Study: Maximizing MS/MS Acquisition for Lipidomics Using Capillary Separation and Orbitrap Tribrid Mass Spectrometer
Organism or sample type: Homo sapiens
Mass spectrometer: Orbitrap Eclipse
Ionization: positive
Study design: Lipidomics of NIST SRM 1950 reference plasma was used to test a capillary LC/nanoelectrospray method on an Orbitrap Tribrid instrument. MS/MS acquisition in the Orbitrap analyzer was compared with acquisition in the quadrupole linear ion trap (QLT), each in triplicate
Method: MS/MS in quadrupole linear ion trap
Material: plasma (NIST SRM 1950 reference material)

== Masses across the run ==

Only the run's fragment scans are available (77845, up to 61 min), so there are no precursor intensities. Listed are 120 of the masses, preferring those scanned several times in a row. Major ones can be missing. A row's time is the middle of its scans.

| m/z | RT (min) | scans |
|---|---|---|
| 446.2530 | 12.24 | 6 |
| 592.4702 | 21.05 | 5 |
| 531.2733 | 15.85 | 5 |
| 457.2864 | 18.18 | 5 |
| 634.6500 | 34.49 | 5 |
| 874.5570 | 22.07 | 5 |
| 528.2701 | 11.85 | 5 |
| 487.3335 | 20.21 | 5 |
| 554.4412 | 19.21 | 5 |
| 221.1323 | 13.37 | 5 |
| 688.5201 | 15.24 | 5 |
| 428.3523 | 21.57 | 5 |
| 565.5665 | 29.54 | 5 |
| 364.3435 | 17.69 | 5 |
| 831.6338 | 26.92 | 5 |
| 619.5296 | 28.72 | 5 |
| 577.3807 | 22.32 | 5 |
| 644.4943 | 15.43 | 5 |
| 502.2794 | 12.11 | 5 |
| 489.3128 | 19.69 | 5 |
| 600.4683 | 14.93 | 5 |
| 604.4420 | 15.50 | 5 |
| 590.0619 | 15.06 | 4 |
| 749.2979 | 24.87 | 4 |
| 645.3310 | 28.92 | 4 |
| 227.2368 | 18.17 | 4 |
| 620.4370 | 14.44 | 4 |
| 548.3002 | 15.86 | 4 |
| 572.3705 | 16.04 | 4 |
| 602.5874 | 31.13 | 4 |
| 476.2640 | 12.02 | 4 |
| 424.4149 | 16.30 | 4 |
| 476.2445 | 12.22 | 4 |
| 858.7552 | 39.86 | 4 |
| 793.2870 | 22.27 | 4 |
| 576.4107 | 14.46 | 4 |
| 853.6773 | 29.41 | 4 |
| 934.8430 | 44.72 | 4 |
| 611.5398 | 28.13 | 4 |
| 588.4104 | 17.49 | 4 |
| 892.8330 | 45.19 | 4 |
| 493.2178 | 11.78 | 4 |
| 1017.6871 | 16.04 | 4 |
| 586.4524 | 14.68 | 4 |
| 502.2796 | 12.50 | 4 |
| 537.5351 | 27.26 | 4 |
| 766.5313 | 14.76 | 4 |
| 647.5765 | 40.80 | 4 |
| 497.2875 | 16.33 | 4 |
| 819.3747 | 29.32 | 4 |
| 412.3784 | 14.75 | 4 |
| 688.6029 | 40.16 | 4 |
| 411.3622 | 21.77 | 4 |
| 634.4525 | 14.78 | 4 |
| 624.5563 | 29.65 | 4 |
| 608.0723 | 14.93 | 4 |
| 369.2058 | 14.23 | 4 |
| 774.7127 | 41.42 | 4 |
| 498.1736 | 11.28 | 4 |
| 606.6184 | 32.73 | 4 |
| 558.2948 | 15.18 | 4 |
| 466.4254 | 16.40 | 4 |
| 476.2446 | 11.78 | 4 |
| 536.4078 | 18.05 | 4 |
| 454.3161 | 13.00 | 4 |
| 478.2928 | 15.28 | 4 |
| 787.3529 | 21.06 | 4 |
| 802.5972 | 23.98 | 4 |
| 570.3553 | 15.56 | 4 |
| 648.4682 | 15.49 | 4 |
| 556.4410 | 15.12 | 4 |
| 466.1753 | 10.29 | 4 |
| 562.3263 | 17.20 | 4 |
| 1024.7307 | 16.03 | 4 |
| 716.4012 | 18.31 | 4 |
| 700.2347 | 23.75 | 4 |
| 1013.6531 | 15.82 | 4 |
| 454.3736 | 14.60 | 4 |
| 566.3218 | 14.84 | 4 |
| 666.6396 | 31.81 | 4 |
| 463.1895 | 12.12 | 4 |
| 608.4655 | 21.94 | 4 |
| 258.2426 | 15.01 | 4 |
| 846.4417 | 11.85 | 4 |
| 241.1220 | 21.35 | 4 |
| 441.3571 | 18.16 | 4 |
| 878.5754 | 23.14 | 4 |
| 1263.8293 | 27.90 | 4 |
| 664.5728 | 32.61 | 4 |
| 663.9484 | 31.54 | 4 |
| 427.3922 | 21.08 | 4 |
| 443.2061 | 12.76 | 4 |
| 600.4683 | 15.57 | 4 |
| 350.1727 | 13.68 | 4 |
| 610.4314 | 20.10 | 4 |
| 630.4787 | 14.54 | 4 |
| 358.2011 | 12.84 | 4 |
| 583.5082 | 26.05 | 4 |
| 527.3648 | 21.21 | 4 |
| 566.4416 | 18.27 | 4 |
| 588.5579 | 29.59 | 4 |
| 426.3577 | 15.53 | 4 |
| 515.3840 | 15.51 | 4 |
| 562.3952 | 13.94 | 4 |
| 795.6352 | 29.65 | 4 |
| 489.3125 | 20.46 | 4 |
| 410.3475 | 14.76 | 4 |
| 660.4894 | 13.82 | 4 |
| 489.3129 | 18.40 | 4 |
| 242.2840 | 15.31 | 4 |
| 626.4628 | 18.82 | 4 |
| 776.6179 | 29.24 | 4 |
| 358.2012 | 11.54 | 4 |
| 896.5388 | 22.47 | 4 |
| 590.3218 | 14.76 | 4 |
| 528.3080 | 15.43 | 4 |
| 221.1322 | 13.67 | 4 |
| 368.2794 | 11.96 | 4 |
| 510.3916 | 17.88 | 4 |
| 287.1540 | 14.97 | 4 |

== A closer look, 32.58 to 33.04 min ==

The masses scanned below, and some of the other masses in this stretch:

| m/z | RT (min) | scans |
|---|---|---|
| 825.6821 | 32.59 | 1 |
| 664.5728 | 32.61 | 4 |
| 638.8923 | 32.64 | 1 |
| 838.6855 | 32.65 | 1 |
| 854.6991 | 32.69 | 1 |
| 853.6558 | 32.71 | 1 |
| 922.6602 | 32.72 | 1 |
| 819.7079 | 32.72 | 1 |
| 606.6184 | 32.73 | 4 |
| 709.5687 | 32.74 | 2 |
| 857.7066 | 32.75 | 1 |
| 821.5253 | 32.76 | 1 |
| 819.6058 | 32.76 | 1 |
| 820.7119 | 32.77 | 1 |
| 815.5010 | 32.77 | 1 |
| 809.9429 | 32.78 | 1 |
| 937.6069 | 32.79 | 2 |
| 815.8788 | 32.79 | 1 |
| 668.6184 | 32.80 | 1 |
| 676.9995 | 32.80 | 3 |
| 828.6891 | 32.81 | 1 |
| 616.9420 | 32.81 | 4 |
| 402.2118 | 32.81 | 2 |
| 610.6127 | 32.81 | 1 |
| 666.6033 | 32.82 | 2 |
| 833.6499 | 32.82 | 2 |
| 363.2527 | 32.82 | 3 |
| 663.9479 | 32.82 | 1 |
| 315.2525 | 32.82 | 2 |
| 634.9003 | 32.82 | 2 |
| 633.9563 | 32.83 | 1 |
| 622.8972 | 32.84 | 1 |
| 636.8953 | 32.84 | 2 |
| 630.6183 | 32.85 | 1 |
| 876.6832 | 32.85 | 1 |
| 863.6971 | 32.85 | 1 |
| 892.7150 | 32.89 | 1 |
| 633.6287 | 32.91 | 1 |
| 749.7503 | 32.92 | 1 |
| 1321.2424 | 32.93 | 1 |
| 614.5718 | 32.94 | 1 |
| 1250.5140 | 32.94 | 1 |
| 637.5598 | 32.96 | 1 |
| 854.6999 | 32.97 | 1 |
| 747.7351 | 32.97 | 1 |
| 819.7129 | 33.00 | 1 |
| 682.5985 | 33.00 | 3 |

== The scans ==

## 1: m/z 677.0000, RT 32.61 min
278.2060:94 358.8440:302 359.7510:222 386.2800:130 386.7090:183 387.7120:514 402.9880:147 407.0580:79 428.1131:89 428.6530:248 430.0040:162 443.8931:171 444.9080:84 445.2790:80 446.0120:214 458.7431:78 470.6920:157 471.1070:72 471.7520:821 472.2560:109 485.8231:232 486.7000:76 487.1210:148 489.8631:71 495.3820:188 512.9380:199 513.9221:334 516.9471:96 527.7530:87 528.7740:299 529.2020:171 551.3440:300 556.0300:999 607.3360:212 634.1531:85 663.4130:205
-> Reads as inorganic or metal-containing ion. This scan alone may not settle the call.

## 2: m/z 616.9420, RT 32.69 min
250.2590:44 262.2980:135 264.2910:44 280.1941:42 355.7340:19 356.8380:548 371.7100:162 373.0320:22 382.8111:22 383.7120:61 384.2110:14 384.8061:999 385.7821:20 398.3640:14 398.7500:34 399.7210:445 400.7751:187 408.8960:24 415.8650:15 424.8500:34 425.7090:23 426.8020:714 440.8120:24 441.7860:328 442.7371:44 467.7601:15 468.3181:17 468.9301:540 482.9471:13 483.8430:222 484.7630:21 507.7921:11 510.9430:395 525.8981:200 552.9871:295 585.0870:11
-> Reads as inorganic or metal-containing ion.

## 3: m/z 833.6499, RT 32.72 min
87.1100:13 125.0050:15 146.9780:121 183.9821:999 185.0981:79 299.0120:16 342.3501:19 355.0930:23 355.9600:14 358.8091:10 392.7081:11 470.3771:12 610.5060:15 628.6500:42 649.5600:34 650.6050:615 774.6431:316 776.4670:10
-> Best ion formula, uncertain: C48H90NaO9+. This ion alone may not settle the call.

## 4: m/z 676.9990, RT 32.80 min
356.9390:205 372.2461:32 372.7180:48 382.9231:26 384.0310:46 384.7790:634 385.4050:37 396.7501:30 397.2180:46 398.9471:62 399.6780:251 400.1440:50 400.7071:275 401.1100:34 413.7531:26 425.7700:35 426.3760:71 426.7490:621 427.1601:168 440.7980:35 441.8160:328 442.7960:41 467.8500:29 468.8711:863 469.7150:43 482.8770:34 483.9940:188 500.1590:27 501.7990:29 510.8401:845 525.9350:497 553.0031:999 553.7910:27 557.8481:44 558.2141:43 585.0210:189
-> Reads as inorganic or metal-containing ion.

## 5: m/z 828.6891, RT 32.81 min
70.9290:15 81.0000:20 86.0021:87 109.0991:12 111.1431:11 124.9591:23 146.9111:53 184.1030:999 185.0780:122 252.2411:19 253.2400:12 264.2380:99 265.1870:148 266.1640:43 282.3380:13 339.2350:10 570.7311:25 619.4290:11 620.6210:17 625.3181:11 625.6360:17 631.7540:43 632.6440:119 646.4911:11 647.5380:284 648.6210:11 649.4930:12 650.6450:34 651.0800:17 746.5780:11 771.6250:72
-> Best ion formula, uncertain: C48H94NO9+. This scan alone may not settle the call. Some main peaks are unassigned, so the spectrum may be mixed.

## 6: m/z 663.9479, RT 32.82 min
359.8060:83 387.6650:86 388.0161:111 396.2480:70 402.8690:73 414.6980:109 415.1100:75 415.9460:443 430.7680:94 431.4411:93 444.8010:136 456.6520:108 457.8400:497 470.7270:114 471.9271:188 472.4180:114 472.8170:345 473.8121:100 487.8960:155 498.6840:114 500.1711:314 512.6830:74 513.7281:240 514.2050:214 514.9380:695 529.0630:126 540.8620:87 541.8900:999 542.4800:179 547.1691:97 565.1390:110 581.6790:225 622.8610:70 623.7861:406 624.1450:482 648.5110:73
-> Reads as inorganic or metal-containing ion.

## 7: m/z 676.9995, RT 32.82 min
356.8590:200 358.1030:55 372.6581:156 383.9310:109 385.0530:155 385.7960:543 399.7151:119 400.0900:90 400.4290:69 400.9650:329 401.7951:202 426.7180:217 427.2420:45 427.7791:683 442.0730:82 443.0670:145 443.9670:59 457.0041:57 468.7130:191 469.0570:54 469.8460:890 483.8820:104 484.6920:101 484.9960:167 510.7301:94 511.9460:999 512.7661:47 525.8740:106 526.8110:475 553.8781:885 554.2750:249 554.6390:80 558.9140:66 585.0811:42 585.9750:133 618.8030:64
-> Reads as inorganic or metal-containing ion.

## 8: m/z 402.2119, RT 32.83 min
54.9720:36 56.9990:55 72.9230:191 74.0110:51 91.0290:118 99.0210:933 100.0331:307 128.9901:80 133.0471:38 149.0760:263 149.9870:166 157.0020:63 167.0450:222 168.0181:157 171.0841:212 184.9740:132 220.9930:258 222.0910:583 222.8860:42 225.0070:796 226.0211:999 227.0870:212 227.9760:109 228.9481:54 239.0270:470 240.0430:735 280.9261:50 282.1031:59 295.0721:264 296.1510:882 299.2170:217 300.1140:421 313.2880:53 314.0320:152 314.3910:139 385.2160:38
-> Reads as siloxane background ion. This scan alone may not settle the call.

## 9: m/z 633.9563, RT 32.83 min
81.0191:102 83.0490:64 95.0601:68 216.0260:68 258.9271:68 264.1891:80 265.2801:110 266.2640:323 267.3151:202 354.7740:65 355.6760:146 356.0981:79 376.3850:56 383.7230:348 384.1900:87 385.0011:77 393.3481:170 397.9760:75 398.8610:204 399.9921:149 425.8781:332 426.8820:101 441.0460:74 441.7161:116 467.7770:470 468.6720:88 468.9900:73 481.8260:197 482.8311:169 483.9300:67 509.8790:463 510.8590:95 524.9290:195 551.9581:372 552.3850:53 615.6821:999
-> Unknown.

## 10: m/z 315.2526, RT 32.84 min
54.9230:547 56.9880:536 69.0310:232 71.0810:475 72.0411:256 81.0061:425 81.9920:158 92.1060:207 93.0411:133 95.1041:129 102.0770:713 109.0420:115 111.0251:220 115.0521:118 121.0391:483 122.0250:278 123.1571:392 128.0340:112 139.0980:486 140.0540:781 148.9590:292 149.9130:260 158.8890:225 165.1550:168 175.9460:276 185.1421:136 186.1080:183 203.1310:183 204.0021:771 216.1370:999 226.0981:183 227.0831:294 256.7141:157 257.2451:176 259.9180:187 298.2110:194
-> Best ion formula, uncertain: C18H35O4+. This scan alone may not settle the call. Some main peaks are unassigned, so the spectrum may be mixed.

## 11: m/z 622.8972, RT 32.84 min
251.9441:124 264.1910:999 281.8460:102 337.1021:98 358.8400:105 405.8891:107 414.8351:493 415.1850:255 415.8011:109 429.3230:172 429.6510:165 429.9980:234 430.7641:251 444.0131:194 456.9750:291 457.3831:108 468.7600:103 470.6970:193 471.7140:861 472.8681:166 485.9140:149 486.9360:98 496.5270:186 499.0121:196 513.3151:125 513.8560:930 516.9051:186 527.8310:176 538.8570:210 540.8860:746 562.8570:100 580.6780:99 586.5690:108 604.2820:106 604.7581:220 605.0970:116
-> Reads as inorganic or metal-containing ion.

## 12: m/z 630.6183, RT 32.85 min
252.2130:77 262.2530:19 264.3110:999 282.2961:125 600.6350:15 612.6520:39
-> The ion is C42H80NO2+. This scan alone may not settle the call. Some main peaks are unassigned, so the spectrum may be mixed.

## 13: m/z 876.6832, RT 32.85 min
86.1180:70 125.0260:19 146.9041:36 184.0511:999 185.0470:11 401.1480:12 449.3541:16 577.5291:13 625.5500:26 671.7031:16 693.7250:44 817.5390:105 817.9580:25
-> A weak lead: PC O-42:3, C50H96NO7P, [M+Na]+. This ion alone may not settle the call.

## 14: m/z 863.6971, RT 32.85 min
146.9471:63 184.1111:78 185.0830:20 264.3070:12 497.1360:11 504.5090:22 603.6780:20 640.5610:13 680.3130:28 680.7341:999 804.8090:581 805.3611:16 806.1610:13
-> The ion is C49H97N2NaO6P+. This ion alone may not settle the call.

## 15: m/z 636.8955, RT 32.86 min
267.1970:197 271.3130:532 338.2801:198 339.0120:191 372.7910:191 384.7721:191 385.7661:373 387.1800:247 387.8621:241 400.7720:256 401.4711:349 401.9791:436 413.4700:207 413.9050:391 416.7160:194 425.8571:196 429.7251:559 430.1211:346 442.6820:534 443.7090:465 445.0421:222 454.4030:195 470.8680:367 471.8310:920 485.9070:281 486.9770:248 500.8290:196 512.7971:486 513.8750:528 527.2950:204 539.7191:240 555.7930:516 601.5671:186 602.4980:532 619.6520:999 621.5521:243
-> Reads as inorganic or metal-containing ion.

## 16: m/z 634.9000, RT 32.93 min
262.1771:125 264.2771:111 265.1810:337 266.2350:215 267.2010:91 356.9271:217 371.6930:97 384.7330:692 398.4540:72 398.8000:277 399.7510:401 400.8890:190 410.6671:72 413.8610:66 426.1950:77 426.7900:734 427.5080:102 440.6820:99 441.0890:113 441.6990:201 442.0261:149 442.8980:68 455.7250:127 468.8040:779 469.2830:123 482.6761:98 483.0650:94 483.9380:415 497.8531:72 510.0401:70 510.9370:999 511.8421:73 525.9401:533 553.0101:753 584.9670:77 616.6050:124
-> Reads as inorganic or metal-containing ion.

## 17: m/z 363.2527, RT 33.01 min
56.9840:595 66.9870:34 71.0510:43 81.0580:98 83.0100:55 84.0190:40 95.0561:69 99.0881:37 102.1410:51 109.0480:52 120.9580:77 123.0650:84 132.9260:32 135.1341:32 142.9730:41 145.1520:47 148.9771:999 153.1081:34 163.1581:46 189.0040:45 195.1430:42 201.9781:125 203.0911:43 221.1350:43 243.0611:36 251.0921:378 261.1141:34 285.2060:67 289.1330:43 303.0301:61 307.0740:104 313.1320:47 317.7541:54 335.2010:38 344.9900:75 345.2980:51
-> Best ion formula, uncertain: C22H35O4+. Some main peaks are unassigned, so the spectrum may be mixed.

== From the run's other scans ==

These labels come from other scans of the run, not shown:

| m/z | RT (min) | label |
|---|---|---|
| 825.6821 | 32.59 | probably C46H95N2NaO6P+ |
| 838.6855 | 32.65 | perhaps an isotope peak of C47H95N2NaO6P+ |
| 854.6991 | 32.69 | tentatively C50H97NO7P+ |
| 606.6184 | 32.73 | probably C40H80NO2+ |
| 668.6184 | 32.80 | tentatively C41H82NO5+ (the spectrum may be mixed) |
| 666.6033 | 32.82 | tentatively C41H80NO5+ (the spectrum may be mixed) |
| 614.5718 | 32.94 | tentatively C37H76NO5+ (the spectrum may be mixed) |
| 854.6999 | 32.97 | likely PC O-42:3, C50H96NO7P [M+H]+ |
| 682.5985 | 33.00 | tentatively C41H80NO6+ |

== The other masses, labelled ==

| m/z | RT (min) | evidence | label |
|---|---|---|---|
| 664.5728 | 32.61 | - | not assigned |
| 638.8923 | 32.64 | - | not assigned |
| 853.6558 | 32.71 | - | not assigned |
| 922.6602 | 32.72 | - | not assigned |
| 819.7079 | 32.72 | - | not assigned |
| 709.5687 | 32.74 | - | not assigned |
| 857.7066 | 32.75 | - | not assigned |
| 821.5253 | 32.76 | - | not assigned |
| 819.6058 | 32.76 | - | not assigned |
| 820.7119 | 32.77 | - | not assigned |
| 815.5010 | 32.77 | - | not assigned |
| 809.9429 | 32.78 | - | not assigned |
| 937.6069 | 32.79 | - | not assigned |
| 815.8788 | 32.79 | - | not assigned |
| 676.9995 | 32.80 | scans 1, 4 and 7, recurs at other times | probably an inorganic or metal-containing ion (perhaps background, or a peak's tail) |
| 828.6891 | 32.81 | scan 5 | tentatively C48H94NO9+ (the spectrum may be mixed) |
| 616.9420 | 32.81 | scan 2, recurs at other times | probably an inorganic or metal-containing ion (perhaps background, or a peak's tail) |
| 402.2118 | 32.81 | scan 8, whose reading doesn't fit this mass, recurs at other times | not assigned (perhaps background, or a peak's tail) |
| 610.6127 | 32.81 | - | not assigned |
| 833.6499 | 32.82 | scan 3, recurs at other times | tentatively C48H90NaO9+ (perhaps background, or a peak's tail) |
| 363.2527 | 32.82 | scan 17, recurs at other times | tentatively C22H35O4+ (the spectrum may be mixed) (perhaps background, or a peak's tail) |
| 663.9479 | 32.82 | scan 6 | probably an inorganic or metal-containing ion |
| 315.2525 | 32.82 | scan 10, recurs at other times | tentatively C18H35O4+ (the spectrum may be mixed) (perhaps background, or a peak's tail) |
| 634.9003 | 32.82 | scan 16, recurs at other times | probably an inorganic or metal-containing ion (perhaps background, or a peak's tail) |
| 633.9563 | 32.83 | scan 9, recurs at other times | not assigned (perhaps background, or a peak's tail) |
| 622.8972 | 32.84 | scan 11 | probably an inorganic or metal-containing ion |
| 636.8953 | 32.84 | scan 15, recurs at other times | probably an inorganic or metal-containing ion (perhaps background, or a peak's tail) |
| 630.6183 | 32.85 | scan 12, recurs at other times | probably C42H80NO2+ (the spectrum may be mixed) (perhaps background, or a peak's tail) |
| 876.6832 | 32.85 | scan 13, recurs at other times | tentatively PC O-42:3, C50H96NO7P [M+Na]+ (perhaps background, or a peak's tail) |
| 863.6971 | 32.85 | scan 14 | probably C49H97N2NaO6P+ |
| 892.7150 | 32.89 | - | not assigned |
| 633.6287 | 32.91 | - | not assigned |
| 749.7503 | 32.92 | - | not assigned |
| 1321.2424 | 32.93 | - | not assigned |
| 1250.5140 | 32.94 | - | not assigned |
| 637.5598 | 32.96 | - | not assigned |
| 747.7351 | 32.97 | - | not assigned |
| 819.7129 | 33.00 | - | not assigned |